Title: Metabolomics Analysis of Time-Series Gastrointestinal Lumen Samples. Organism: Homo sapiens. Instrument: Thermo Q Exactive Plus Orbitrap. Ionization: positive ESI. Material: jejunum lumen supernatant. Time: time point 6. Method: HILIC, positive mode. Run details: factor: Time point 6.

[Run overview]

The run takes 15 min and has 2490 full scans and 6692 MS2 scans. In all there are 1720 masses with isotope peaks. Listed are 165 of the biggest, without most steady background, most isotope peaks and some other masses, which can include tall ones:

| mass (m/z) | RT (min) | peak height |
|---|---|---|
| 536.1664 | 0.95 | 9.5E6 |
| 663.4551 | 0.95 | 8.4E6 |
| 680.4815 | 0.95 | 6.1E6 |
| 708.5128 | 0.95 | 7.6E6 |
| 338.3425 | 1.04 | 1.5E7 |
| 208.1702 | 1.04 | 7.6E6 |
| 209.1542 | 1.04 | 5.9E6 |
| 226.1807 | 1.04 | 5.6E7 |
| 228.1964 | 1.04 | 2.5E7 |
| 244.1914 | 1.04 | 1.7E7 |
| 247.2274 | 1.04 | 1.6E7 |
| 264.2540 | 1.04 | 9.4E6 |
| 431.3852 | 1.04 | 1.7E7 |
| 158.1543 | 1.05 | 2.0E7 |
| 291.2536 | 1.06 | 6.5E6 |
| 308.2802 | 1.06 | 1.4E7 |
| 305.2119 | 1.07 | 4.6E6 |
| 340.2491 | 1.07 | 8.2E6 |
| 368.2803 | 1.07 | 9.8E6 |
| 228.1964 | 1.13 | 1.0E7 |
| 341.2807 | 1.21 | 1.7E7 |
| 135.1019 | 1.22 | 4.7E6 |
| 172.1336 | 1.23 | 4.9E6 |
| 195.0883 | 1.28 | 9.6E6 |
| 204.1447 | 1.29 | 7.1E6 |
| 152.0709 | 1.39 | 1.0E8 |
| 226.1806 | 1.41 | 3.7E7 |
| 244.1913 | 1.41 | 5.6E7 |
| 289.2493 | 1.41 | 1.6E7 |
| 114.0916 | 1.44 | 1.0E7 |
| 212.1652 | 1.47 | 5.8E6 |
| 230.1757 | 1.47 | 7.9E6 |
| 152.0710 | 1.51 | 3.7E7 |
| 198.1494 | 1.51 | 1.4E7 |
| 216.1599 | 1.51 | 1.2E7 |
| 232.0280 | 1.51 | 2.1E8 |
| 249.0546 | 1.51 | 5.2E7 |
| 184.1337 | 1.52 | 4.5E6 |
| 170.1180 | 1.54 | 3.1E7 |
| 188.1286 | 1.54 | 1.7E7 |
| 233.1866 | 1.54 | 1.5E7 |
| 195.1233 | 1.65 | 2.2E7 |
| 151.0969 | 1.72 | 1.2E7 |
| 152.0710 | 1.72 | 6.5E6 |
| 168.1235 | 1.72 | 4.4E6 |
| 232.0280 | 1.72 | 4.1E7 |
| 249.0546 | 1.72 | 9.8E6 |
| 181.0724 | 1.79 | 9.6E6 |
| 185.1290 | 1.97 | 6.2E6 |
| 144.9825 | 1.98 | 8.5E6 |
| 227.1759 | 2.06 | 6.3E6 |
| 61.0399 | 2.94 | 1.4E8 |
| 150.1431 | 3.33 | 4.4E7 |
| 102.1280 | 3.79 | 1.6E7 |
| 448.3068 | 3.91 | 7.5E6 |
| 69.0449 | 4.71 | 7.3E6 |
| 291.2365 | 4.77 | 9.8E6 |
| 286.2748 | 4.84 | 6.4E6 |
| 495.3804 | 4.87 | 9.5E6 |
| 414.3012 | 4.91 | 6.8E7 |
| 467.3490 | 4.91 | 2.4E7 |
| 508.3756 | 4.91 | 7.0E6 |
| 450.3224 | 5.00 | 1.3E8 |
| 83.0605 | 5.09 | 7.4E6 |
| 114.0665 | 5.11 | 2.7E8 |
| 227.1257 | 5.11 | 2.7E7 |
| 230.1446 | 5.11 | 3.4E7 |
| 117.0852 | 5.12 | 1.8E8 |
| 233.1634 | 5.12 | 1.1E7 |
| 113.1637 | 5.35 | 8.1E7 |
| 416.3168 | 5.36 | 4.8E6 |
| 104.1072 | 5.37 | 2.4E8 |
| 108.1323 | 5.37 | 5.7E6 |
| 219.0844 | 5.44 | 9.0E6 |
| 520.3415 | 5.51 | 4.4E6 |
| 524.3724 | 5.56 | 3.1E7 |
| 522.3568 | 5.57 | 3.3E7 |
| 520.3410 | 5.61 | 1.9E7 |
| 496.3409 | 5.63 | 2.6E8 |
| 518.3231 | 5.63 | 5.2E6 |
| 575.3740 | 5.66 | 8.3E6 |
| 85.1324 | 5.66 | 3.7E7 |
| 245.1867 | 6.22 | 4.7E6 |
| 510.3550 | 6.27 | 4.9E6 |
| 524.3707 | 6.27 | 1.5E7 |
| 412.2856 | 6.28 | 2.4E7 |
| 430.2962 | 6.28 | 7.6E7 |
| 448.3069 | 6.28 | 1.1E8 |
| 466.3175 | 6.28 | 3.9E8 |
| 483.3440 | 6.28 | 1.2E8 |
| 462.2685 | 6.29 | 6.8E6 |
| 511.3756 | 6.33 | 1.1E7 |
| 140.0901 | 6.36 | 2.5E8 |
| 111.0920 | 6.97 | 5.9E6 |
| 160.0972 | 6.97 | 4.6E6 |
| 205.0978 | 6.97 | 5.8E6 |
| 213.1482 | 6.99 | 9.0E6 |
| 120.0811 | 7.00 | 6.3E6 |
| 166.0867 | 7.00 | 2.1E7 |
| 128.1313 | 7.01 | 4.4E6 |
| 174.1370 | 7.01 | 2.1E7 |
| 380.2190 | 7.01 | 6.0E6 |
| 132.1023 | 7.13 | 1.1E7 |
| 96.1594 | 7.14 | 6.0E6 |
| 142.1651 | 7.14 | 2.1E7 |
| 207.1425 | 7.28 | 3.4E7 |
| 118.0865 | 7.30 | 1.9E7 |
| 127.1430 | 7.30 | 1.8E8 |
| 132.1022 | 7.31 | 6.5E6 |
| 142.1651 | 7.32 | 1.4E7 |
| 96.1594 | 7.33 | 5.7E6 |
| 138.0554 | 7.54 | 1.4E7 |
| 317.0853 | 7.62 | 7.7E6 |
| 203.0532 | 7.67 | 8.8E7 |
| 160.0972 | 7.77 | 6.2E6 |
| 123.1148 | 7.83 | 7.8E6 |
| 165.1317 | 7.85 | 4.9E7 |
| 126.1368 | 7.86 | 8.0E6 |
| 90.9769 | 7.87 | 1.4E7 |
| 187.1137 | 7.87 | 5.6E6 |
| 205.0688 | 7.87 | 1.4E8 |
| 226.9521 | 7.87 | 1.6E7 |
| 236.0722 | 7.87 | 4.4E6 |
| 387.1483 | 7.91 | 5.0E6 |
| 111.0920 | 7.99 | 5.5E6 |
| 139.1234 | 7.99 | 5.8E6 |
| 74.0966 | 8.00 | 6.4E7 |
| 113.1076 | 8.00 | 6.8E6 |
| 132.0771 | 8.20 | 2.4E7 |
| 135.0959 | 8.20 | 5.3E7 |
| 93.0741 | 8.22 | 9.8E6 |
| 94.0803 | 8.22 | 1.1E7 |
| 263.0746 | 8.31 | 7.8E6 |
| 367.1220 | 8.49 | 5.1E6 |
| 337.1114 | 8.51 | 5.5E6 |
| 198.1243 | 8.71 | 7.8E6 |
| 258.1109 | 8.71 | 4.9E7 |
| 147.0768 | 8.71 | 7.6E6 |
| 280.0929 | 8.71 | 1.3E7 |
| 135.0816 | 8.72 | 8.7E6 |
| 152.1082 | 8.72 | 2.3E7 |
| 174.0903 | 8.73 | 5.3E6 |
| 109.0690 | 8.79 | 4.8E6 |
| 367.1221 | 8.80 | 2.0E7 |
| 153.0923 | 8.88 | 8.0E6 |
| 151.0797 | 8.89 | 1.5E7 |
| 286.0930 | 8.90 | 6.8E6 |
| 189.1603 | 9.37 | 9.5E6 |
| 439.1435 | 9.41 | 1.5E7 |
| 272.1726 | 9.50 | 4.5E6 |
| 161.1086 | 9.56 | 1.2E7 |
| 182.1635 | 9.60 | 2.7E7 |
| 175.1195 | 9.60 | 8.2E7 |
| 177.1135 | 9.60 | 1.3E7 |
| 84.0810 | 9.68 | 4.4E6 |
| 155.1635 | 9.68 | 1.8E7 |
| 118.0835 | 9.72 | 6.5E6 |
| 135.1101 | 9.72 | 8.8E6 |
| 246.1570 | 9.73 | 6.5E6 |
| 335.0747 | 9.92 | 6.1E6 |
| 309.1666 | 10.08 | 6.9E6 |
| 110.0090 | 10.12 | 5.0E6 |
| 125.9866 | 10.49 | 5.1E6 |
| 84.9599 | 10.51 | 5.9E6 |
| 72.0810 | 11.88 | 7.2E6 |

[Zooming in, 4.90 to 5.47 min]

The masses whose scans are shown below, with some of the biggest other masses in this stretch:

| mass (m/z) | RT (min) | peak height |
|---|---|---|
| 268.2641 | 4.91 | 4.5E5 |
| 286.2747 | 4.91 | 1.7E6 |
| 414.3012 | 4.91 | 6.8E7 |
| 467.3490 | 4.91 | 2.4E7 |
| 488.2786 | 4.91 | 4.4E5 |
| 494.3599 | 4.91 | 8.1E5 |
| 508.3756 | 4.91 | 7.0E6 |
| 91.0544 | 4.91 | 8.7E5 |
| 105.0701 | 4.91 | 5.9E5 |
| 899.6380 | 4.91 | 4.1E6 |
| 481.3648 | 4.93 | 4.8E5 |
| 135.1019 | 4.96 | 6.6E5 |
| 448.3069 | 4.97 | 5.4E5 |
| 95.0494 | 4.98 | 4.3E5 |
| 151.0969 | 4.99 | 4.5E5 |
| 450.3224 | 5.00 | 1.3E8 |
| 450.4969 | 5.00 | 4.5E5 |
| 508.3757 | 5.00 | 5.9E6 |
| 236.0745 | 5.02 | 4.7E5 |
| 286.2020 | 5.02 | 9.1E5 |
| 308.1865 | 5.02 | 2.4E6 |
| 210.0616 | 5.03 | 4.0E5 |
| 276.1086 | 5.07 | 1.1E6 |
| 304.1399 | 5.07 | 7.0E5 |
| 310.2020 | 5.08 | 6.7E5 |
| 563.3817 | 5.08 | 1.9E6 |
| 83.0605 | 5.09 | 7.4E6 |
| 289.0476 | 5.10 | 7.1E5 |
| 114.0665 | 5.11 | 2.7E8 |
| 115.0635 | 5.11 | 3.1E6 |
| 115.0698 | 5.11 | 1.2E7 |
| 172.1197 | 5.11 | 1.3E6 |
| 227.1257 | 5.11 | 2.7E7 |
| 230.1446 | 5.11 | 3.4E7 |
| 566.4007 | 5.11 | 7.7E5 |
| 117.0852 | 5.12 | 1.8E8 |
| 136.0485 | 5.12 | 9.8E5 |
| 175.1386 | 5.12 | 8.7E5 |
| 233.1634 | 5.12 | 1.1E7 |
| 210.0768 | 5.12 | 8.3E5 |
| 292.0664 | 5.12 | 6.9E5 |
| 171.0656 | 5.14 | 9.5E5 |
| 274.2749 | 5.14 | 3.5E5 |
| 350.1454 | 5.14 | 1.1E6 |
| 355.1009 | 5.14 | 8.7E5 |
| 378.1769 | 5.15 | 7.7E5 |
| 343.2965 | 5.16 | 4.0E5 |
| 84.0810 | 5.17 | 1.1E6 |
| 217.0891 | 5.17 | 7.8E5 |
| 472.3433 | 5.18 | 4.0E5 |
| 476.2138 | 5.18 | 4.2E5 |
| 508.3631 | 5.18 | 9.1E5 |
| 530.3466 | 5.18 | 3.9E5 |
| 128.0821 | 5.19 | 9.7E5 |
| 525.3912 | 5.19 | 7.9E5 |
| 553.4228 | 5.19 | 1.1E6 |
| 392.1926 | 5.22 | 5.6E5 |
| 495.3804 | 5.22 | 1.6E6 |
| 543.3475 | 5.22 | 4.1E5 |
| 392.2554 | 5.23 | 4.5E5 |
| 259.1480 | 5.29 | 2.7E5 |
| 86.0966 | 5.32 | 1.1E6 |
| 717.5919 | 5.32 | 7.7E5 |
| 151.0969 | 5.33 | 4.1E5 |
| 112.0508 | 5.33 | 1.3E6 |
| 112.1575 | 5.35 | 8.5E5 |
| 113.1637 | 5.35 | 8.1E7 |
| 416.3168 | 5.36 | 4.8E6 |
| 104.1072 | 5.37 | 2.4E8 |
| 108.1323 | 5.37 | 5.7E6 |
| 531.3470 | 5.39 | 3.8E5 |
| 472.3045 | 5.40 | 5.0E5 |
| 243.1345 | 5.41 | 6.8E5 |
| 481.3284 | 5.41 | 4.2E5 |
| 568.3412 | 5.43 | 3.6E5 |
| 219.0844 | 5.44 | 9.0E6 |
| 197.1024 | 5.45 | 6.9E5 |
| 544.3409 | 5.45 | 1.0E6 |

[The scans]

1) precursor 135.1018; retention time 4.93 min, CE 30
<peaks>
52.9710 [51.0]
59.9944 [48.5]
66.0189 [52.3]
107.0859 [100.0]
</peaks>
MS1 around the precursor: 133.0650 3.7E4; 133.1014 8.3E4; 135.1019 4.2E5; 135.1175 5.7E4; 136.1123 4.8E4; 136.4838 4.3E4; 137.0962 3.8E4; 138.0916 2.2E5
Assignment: Tentative composition C6H15O3+. Some main peaks are unassigned, so the spectrum may be mixed.

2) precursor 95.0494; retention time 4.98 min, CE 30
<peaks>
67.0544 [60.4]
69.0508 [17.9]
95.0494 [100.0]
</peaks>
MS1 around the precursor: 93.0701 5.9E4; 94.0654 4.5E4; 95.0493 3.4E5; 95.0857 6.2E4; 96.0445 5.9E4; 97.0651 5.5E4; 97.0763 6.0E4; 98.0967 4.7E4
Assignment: Composition C6H7O+; not identified further. This scan alone may not settle the call.
Fragment ions:
- 67.0544 C5H7+ (CO lost)
- 95.0494 precursor

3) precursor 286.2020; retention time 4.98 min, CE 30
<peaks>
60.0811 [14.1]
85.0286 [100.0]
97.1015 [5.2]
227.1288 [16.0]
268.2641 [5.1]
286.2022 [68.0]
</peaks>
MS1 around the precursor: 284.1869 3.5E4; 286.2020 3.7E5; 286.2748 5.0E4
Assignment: Level 3: CAR 8:1 | C15H27NO4 | [M+H]+.
Fragment ions:
- 60.0811 C3H10N+
- 85.0286 C4H5O2+
- 97.1015 C7H13+
- 227.1288 C12H19O4+ (C3H9N lost)
- 286.2022 precursor

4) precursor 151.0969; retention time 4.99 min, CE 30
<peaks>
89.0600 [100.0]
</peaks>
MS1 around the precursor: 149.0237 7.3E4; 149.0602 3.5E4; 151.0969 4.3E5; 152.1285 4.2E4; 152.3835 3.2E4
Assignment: [M+H]+ of C6H14O4; a weak lead is Triethylene glycol, OCCOCCOCCO or something close to it. Likely class: Organooxygen compounds.
Fragment ions:
- 89.0600 C4H9O2+ (C2H6O2 lost)
Chance of each structure for C6H14O4 [M+H]+:
- Triethylene glycol, OCCOCCOCCO: 0.46
- other: 0.54

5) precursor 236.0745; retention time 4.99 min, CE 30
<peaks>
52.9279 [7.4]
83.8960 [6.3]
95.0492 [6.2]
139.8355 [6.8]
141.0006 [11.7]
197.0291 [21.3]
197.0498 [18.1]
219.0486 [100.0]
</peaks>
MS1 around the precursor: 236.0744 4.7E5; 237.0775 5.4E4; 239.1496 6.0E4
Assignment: Tentative composition C12H14NO2S+.
Fragment ions:
- 95.0492 C6H7O+
- 141.0006 C6H5O2S+ (C6H9N lost)
- 219.0486 C12H11O2S+ (NH3 lost)

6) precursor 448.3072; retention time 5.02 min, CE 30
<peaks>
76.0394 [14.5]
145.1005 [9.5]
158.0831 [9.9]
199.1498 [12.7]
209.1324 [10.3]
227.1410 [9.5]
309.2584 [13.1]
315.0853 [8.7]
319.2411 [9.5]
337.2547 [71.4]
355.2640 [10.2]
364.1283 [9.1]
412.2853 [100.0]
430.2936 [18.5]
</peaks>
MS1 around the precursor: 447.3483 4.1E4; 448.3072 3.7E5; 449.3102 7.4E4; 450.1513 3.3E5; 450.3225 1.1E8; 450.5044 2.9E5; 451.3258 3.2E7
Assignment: Tentatively glycocholic acid, CC(CCC(=O)NCC(=O)O)C1CCC2C3C(O)CC4CC(O)CCC4(C)C3CC(O)C12C (C26H43NO6, [M+H-H2O]+). Likely class: Steroids and steroid derivatives. This scan alone may not settle the call.
Fragment ions:
- 76.0394 C2H6NO2+
- 209.1324 C16H17+
- 309.2584 C23H33+
- 355.2640 C24H35O2+ (C2H7NO3 lost)
- 412.2853 C26H38NO3+ (2 H2O lost)
Chance of each structure for C26H43NO6 [M+H-H2O]+:
- glycocholic acid, CC(CCC(=O)NCC(=O)O)C1CCC2C3C(O)CC4CC(O)CCC4(C)C3CC(O)C12C: 0.58
- CC(CCC(=O)NCC(=O)O)C1CCC2C3(O)CCC4CC(O)CCC4(C)C3CC(O)C12C: 0.04
- other: 0.38

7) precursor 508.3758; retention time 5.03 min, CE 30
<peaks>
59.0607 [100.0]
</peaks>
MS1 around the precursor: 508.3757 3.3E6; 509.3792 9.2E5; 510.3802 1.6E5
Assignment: Tentative composition C28H50N3O5+. Another ion of the same compound would help confirm this.
Fragment ions:
- 59.0607 C2H7N2+

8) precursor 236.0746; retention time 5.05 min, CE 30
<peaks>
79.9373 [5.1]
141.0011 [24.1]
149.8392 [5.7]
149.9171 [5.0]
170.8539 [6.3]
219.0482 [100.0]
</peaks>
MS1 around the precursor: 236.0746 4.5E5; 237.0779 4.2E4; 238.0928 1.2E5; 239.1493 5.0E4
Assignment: Composition C12H14NO2S+; not identified further. This scan alone may not settle the call.
Fragment ions:
- 141.0011 C6H5O2S+ (C6H9N lost)
- 219.0482 C12H11O2S+ (NH3 lost)

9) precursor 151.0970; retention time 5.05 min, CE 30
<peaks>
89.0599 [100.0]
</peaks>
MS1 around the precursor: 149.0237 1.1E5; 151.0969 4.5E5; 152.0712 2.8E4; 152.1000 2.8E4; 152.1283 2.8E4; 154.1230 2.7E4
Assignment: Ion C6H15O4+, likely [M+H]+ of C6H14O4; structure open.
Fragment ions:
- 89.0599 C4H9O2+ (C2H6O2 lost)
Chance of each structure for C6H14O4 [M+H]+:
- Triethylene glycol, OCCOCCOCCO: 0.41
- other: 0.59

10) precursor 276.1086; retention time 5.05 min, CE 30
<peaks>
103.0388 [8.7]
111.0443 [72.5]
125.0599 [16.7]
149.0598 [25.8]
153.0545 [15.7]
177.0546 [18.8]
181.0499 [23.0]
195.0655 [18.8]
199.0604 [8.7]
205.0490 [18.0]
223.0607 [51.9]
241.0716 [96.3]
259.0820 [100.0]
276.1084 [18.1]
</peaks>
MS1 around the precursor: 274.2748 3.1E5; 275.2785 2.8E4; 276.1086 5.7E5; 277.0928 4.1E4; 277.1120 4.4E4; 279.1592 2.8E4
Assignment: Composition C11H18NO7+; not identified further.
Fragment ions:
- 103.0388 C4H7O3+
- 111.0443 C6H7O2+
- 125.0599 C7H9O2+
- 149.0598 C9H9O2+
- 153.0545 C8H9O3+
- 177.0546 C10H9O3+
- 181.0499 C9H9O4+
- 195.0655 C10H11O4+
- 199.0604 C9H11O5+ (C2H7NO2 lost)
- 223.0607 C11H11O5+ (2 H2O + NH3 lost)
- 241.0716 C11H13O6+ (H2O + NH3 lost)
- 259.0820 C11H15O7+ (NH3 lost)
- 276.1084 precursor

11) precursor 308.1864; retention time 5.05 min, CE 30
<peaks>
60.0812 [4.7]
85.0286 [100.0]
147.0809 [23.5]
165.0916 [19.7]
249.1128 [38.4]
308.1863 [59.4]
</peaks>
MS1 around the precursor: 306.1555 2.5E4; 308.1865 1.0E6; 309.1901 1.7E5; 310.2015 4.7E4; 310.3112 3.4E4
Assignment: Composition C17H26NO4+; not identified further.
Fragment ions:
- 60.0812 C3H10N+
- 85.0286 C4H5O2+
- 147.0809 C10H11O+
- 165.0916 C10H13O2+
- 249.1128 C14H17O4+ (C3H9N lost)
- 308.1863 precursor

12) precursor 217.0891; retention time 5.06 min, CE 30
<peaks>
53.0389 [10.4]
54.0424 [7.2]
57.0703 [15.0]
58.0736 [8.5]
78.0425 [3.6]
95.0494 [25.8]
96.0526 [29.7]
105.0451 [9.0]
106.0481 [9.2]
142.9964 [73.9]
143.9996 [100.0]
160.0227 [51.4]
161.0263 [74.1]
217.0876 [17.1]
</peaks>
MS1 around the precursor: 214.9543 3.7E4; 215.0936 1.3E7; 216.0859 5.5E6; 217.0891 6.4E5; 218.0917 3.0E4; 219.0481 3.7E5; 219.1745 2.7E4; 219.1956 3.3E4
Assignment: Reads as magnesium adduct ion (MgC4H16N3O4Na+).

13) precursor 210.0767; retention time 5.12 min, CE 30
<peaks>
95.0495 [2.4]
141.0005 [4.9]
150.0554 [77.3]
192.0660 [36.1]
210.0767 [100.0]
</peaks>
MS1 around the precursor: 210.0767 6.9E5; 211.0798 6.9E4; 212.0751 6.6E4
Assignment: Tentative composition C10H12NO4+.
Fragment ions:
- 150.0554 C8H8NO2+ (C2H4O2 lost)
- 192.0660 C10H10NO3+ (H2O lost)
- 210.0767 precursor

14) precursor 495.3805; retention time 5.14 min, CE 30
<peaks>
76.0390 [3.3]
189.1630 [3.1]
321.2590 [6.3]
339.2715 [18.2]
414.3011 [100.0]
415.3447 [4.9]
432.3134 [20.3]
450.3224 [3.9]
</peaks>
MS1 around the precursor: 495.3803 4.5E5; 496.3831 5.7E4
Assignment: Ion C28H51N2O5+, likely [M+NH4]+ of C28H47NO5; structure open. Likely class: Steroids and steroid derivatives.
Fragment ions:
- 414.3011 C26H40NO3+
Chance of each structure for C28H47NO5 [M+NH4]+:
- CCOC(=O)CNC(=O)CCC(C)C1CCC2C3CCC4CC(O)CCC4(C)C3CC(O)C12C: 0.06
- CCOC(=O)CNC(=O)CCC(C)C1CCC2C3C(O)CC4CC(O)CCC4(C)C3CCC12C: 0.06
- CCOC1CCC2(C)C(C1)CC(O)C1C2CCC2(C)C(C(C)CCC(=O)NCC(=O)O)CCC12 (in silico): 0.03
- other: 0.85

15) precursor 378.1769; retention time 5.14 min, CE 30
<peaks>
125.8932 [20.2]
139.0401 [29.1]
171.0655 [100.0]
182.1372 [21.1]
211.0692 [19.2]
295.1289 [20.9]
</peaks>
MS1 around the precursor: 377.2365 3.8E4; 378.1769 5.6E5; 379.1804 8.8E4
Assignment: Tentative composition C16H28NO9+.
Fragment ions:
- 139.0401 C7H7O3+
- 171.0655 C8H11O4+

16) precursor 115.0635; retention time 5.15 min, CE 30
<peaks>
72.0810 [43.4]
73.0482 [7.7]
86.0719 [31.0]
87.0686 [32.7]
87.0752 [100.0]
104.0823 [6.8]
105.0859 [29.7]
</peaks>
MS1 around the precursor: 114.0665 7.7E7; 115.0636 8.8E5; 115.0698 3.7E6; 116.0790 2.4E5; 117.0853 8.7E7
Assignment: Losses from the precursor: CO to 87.0686. No confident formula. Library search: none. The spectrum may be mixed.

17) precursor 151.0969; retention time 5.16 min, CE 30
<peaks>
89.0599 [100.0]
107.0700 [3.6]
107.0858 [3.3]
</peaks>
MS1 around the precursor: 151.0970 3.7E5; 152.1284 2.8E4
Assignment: Ion C6H15O4+, likely [M+H]+ of C6H14O4; structure open.
Fragment ions:
- 89.0599 C4H9O2+ (C2H6O2 lost)
Chance of each structure for C6H14O4 [M+H]+:
- Triethylene glycol, OCCOCCOCCO: 0.41
- other: 0.59

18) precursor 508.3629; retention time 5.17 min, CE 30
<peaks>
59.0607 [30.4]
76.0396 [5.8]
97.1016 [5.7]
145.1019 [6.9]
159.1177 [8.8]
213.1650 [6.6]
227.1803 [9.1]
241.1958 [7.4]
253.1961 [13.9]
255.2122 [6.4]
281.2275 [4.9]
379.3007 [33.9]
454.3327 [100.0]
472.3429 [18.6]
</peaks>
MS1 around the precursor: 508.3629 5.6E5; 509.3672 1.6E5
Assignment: Ion C29H50NO6+, likely [M+H]+ of C29H49NO6; structure open. Likely class: Steroids and steroid derivatives.
Fragment ions:
- 76.0396 C2H6NO2+
- 97.1016 C7H13+
- 145.1019 C11H13+
- 159.1177 C12H15+
- 213.1650 C16H21+
- 227.1803 C17H23+
- 241.1958 C18H25+
- 253.1961 C19H25+
- 255.2122 C19H27+
- 379.3007 C27H39O+
- 454.3327 C29H44NO3+ (3 H2O lost)
- 472.3429 C29H46NO4+ (2 H2O lost)
Chance of each structure for C29H49NO6 [M+H]+:
- CC(CCCC(C)C1CCC2C3C(O)CC4CC(O)CCC4(C)C3CC(O)C12C)C(=O)NCC(=O)O (in silico): 0.12
- other: 0.88

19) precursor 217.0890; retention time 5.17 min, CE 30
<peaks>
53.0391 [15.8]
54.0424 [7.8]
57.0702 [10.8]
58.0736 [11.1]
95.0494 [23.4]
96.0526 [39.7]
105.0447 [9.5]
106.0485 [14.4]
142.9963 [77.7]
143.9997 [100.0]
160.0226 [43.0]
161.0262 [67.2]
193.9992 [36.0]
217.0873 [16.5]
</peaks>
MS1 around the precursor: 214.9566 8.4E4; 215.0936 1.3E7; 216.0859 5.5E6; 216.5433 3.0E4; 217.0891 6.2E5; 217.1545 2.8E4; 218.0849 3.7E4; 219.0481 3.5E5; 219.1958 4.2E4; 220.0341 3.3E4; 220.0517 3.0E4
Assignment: Reads as magnesium adduct ion (MgC4H16N3O4Na+).

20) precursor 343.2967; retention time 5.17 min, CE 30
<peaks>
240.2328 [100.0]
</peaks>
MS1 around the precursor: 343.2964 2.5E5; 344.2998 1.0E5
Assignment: Composition C19H39N2O3+; not identified further. Likely class: Carboxylic acids and derivatives.
Fragment ions:
- 240.2328 C15H30NO+

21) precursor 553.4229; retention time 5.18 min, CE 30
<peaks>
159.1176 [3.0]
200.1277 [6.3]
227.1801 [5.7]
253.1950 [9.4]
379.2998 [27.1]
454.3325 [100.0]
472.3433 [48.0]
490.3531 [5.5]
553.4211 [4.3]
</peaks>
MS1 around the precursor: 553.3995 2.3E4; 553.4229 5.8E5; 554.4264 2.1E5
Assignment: Ion C31H57N2O6+, likely [M+NH4]+ of C31H53NO6; structure open. Likely class: Steroids and steroid derivatives.
Fragment ions:
- 200.1277 C10H18NO3+
- 227.1801 C17H23+
- 253.1950 C19H25+
- 454.3325 C29H44NO3+
- 472.3433 C29H46NO4+
- 490.3531 C29H48NO5+
- 553.4211 precursor

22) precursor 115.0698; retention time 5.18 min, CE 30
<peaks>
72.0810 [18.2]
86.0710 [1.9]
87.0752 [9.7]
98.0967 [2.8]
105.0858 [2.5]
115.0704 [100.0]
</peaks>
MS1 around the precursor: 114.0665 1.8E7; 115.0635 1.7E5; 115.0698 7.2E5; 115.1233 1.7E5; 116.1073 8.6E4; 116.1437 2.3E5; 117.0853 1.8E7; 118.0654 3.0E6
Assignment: Losses from the precursor: CO to 87.0752. No confident formula. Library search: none.

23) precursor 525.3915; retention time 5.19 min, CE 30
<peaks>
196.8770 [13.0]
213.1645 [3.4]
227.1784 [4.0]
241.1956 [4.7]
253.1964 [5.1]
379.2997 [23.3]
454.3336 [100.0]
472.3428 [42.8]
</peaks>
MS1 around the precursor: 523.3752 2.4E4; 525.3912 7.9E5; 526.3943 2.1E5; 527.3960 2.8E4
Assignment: Elutes with scan 18, and the two masses fit one molecule, C29H49NO6, as [M+H]+ there and [M+NH4]+ here. The ion is then C29H53N2O6+.
Fragment ions:
- 241.1956 C18H25+
- 253.1964 C19H25+
- 379.2997 C27H39O+
- 454.3336 C29H44NO3+
- 472.3428 C29H46NO4+ (2 H2O + NH3 lost)
Chance of each structure for C29H49NO6 [M+NH4]+:
- CC(CCCC(C)C1CCC2C3C(O)CC4CC(O)CCC4(C)C3CC(O)C12C)C(=O)NCC(=O)O (in silico): 0.16
- other: 0.84

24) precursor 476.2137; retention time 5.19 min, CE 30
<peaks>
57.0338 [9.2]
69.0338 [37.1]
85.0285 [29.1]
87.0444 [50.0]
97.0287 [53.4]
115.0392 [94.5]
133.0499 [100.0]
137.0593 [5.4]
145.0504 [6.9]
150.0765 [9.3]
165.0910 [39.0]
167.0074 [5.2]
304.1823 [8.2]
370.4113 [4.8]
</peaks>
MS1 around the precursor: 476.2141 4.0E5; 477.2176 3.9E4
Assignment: Ion C21H34NO11+, likely [M+NH4]+ of C21H30O11; structure open. Likely class: Organooxygen compounds.
Fragment ions:
- 57.0338 C3H5O+
- 69.0338 C4H5O+
- 85.0285 C4H5O2+
- 87.0444 C4H7O2+
- 97.0287 C5H5O2+
- 115.0392 C5H7O3+
- 133.0499 C5H9O4+
- 137.0593 C8H9O2+
- 145.0504 C6H9O4+
- 150.0765 C5H12NO4+
- 165.0910 C10H13O2+
Chance of each structure for C21H30O11 [M+NH4]+:
- 2-Methoxy-4-allylphenyl 6-O-apio-furanosyl-glucopyranoside, C=CCc1ccc(OC2OC(COC3OCC(O)(CO)C3O)C(O)C(O)C2O)c(OC)c1: 0.50
- Gein, C=CCc1ccc(OC2OC(COC3OCC(O)C(O)C3O)C(O)C(O)C2O)c(OC)c1: 0.04
- other: 0.46

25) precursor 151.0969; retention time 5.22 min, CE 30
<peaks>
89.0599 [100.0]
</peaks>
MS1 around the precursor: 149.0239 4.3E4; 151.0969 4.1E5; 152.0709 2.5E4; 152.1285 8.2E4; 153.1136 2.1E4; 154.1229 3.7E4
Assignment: Ion C6H15O4+, likely [M+H]+ of C6H14O4; structure open. This scan alone may not settle the call.
Fragment ions:
- 89.0599 C4H9O2+ (C2H6O2 lost)
Chance of each structure for C6H14O4 [M+H]+:
- Triethylene glycol, OCCOCCOCCO: 0.35
- other: 0.65

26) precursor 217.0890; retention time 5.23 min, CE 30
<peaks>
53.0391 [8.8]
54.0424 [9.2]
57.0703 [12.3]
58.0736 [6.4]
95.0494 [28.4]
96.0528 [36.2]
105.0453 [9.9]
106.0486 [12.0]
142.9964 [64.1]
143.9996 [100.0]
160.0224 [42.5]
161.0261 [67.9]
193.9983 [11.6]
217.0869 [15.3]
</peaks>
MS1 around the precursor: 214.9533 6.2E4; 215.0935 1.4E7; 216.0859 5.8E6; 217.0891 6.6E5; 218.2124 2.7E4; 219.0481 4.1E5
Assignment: Reads as magnesium adduct ion (MgC4H16N3O4Na+).

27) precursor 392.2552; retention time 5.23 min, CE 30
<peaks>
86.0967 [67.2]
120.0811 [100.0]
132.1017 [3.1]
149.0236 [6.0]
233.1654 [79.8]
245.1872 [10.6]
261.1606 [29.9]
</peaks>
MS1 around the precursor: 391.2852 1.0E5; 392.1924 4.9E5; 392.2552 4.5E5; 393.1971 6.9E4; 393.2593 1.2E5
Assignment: [M+H]+ of C21H33N3O4; a weak lead is Phe-Leu-Ile, CCC(C)C(NC(=O)C(CC(C)C)NC(=O)C(N)Cc1ccccc1)C(=O)O or something close to it. Likely class: Polypeptides. The spectrum may be mixed.
Fragment ions:
- 86.0967 C5H12N+
- 120.0811 C8H10N+
- 149.0236 C8H5O3+
- 233.1654 C14H21N2O+
- 245.1872 C12H25N2O3+
- 261.1606 C15H21N2O2+

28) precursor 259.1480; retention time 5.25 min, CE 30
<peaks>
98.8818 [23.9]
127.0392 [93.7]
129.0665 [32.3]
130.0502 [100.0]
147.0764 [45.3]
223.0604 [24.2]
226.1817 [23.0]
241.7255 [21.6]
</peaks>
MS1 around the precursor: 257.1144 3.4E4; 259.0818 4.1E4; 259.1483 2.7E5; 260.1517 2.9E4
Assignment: Fragments with one fitting formula: 129.0665 C5H9N2O2+. No confident formula. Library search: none.

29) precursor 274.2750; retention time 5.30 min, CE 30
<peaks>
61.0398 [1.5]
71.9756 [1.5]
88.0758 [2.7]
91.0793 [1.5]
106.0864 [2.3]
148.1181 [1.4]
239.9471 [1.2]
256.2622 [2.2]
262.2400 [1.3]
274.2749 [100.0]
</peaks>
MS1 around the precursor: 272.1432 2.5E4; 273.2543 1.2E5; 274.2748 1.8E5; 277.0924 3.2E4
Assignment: [M+H]+ of C16H35NO2; a weak lead is Lauryldiethanolamine, CCCCCCCCCCCCN(CCO)CCO or something close to it.

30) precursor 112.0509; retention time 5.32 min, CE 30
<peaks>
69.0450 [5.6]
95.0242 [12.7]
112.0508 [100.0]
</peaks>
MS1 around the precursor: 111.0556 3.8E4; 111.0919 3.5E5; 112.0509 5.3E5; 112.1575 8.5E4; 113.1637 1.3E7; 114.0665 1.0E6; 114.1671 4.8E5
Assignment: Ion C4H6N3O+, likely [M+H]+ of C4H5N3O; structure open.
Fragment ions:
- 69.0450 C3H5N2+ (HNCO lost)
- 95.0242 C4H3N2O+ (NH3 lost)
- 112.0508 precursor
Chance of each structure for C4H5N3O [M+H]+:
- Cytosine, N=c1ccnc(O)[nH]1: 0.26
- 4-methanimidoyl-1,3-dihydroimidazol-2-one, N=Cc1c[nH]c(=O)[nH]1: 0.03
- other: 0.71

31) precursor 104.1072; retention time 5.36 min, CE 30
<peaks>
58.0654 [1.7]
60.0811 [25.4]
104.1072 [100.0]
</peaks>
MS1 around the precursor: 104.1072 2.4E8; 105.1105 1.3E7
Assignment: Best structure, with high confidence: Choline, C[N+](C)(C)CCO (C5H14NO, [M]+).
Fragment ions:
- 58.0654 C3H8N+ dimethyliminium
- 60.0811 C3H10N+ protonated trimethylamine
- 104.1072 precursor
Chance of each structure for C5H14NO [M]+:
- Choline, C[N+](C)(C)CCO: 0.93
- other: 0.07

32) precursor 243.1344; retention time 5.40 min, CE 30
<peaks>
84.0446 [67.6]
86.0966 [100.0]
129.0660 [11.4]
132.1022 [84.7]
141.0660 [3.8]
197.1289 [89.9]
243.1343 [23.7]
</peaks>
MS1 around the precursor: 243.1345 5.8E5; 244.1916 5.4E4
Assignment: Ion C11H19N2O4+, likely [M+H]+ of C11H18N2O4; structure open. Likely class: Carboxylic acids and derivatives.
Fragment ions:
- 84.0446 C4H6NO+
- 86.0966 C5H12N+
- 129.0660 C5H9N2O2+
- 132.1022 C6H14NO2+
- 197.1289 C10H17N2O2+ (CH2O2 lost)
- 243.1343 precursor
Chance of each structure for C11H18N2O4 [M+H]+:
- 3-(5-butan-2-yl-3,6-dioxopiperazin-2-yl)propanoic acid, CCC(C)C1NC(=O)C(CCC(=O)O)NC1=O: 0.07
- PyroglutamylIsoleucine, CCC(C)C(NC(=O)C1CCC(=O)N1)C(=O)O: 0.06
- Pyroglutamylleucine, CC(C)CC(NC(=O)C1CCC(=O)N1)C(=O)O: 0.05
- other: 0.82

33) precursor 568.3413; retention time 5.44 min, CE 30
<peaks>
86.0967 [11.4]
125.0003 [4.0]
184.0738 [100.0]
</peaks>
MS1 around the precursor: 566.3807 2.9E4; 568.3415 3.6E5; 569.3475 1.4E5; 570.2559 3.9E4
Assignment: Composition C30H51NO7P+; not identified further. Likely class: Glycerophospholipids.
Fragment ions:
- 86.0967 C5H12N+
- 125.0003 C2H6O4P+
- 184.0738 C5H15NO4P+

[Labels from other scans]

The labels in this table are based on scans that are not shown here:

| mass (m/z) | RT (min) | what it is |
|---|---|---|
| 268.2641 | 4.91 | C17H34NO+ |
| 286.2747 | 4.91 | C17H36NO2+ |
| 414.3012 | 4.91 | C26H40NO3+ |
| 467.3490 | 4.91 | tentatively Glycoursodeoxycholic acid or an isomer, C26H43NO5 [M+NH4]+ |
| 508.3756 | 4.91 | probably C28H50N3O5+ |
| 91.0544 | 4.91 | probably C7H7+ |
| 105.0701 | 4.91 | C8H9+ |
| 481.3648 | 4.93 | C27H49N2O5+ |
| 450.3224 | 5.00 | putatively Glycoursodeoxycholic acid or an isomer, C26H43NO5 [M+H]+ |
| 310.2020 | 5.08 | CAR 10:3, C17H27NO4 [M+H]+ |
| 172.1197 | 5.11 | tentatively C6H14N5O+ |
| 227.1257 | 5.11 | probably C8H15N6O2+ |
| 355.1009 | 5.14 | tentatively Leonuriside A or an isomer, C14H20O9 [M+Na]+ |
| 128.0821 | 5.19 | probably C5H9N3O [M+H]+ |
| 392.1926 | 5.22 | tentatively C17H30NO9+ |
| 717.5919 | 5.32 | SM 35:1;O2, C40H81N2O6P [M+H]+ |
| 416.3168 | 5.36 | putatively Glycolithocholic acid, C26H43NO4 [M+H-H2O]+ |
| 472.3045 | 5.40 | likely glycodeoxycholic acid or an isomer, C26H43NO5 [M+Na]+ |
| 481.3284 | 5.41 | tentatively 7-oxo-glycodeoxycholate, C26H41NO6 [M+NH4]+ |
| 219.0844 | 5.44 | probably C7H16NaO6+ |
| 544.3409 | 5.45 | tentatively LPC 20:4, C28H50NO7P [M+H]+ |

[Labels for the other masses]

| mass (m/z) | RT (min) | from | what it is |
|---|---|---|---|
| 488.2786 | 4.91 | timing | probably [M+K]+ of the molecule that gives 467.3490 (tentatively Glycoursodeoxycholic acid or an isomer) |
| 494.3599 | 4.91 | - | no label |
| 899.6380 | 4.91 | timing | probably [2M+H]+ of the molecule that gives 467.3490 (tentatively Glycoursodeoxycholic acid or an isomer) |
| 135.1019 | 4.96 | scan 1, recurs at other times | tentatively C6H15O3+ (the spectrum may be mixed) (perhaps background, or a peak's tail) |
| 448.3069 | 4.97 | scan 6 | tentatively glycocholic acid, C26H43NO6 [M+H-H2O]+ |
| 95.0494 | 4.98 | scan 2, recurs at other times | probably C6H7O+ (perhaps background, or a peak's tail) |
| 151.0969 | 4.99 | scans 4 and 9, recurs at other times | tentatively Triethylene glycol or an isomer, C6H14O4 [M+H]+, usually a lab contaminant (perhaps background, or a peak's tail) |
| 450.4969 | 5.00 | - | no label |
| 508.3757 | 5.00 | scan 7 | tentatively C28H50N3O5+ |
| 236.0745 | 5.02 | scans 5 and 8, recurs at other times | tentatively C12H14NO2S+ (perhaps background, or a peak's tail) |
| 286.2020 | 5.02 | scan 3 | CAR 8:1, C15H27NO4 [M+H]+ |
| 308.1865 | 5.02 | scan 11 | C17H26NO4+ |
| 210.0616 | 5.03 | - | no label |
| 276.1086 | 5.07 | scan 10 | C11H18NO7+ |
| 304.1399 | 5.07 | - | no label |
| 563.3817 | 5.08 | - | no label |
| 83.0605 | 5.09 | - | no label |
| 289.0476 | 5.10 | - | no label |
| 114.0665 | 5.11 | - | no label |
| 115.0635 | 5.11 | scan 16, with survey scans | probably an isotope peak of 114.0665 |
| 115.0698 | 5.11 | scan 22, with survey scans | probably an isotope peak of 114.0665 |
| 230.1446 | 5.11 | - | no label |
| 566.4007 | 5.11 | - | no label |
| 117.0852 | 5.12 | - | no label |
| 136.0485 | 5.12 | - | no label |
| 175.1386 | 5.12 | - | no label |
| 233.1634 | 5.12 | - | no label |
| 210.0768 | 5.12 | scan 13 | tentatively C10H12NO4+ |
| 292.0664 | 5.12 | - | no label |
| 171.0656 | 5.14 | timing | probably an in-source fragment of the molecule that gives 378.1769 (tentatively C16H28NO9+) |
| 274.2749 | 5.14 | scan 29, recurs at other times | tentatively Lauryldiethanolamine or an isomer, C16H35NO2 [M+H]+, usually a lab contaminant (perhaps background, or a peak's tail) |
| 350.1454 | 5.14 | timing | probably [M+NH4]+ of the molecule that gives 355.1009 (tentatively Leonuriside A or an isomer) |
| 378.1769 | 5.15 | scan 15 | tentatively C16H28NO9+ |
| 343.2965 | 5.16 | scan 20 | C19H39N2O3+ |
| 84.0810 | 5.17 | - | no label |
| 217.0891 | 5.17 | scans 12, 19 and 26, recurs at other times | probably a magnesium adduct ion (perhaps background, or a peak's tail) |
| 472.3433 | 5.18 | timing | probably an in-source fragment of the molecule that gives 553.4228 (C31H53NO6) |
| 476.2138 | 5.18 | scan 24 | probably C21H30O11 [M+NH4]+ |
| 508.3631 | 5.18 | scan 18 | probably C29H49NO6 [M+H]+ |
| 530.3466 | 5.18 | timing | probably [M+Na]+ of the molecule that gives 508.3631 (C29H49NO6) |
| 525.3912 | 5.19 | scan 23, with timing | probably [M+NH4]+ of the molecule that gives 508.3631 (C29H49NO6) |
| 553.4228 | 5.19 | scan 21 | probably C31H53NO6 [M+NH4]+ |
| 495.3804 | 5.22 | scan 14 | probably C28H47NO5 [M+NH4]+ |
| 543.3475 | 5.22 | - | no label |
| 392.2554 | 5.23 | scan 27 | tentatively Phe-Leu-Ile or an isomer, C21H33N3O4 [M+H]+ (the spectrum may be mixed) |
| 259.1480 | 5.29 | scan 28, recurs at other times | no label (perhaps background, or a peak's tail) |
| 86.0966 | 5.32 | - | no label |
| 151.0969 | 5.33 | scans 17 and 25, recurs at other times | probably C6H14O4 [M+H]+ (perhaps background, or a peak's tail) |
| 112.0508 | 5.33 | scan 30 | probably C4H5N3O [M+H]+ |
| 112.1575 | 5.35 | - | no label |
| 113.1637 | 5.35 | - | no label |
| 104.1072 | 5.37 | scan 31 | Choline, C5H14NO [M]+ |
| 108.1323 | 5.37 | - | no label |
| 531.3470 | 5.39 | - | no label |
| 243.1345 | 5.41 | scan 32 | probably C11H18N2O4 [M+H]+ |
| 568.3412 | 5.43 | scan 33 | C30H51NO7P+ |
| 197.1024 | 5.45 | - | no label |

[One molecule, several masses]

- At 4.91 min, 3 masses probably come from one molecule, tentatively Glycoursodeoxycholic acid or an isomer (C26H43NO5): 467.3490 [M+NH4]+, 488.2786 [M+K]+ and 899.6380 [2M+H]+.
- At 5.14 min, 2 masses probably come from one molecule, tentatively Leonuriside A or an isomer (C14H20O9): 355.1009 [M+Na]+ and 350.1454 [M+NH4]+.
- At 5.18 min, 3 masses probably come from one molecule, C29H49NO6: 508.3631 [M+H]+, 530.3466 [M+Na]+ and 525.3912 [M+NH4]+.
- At 5.19 min, 2 masses probably come from one molecule, C31H53NO6: 553.4228 [M+NH4]+ and 472.3433 fragment.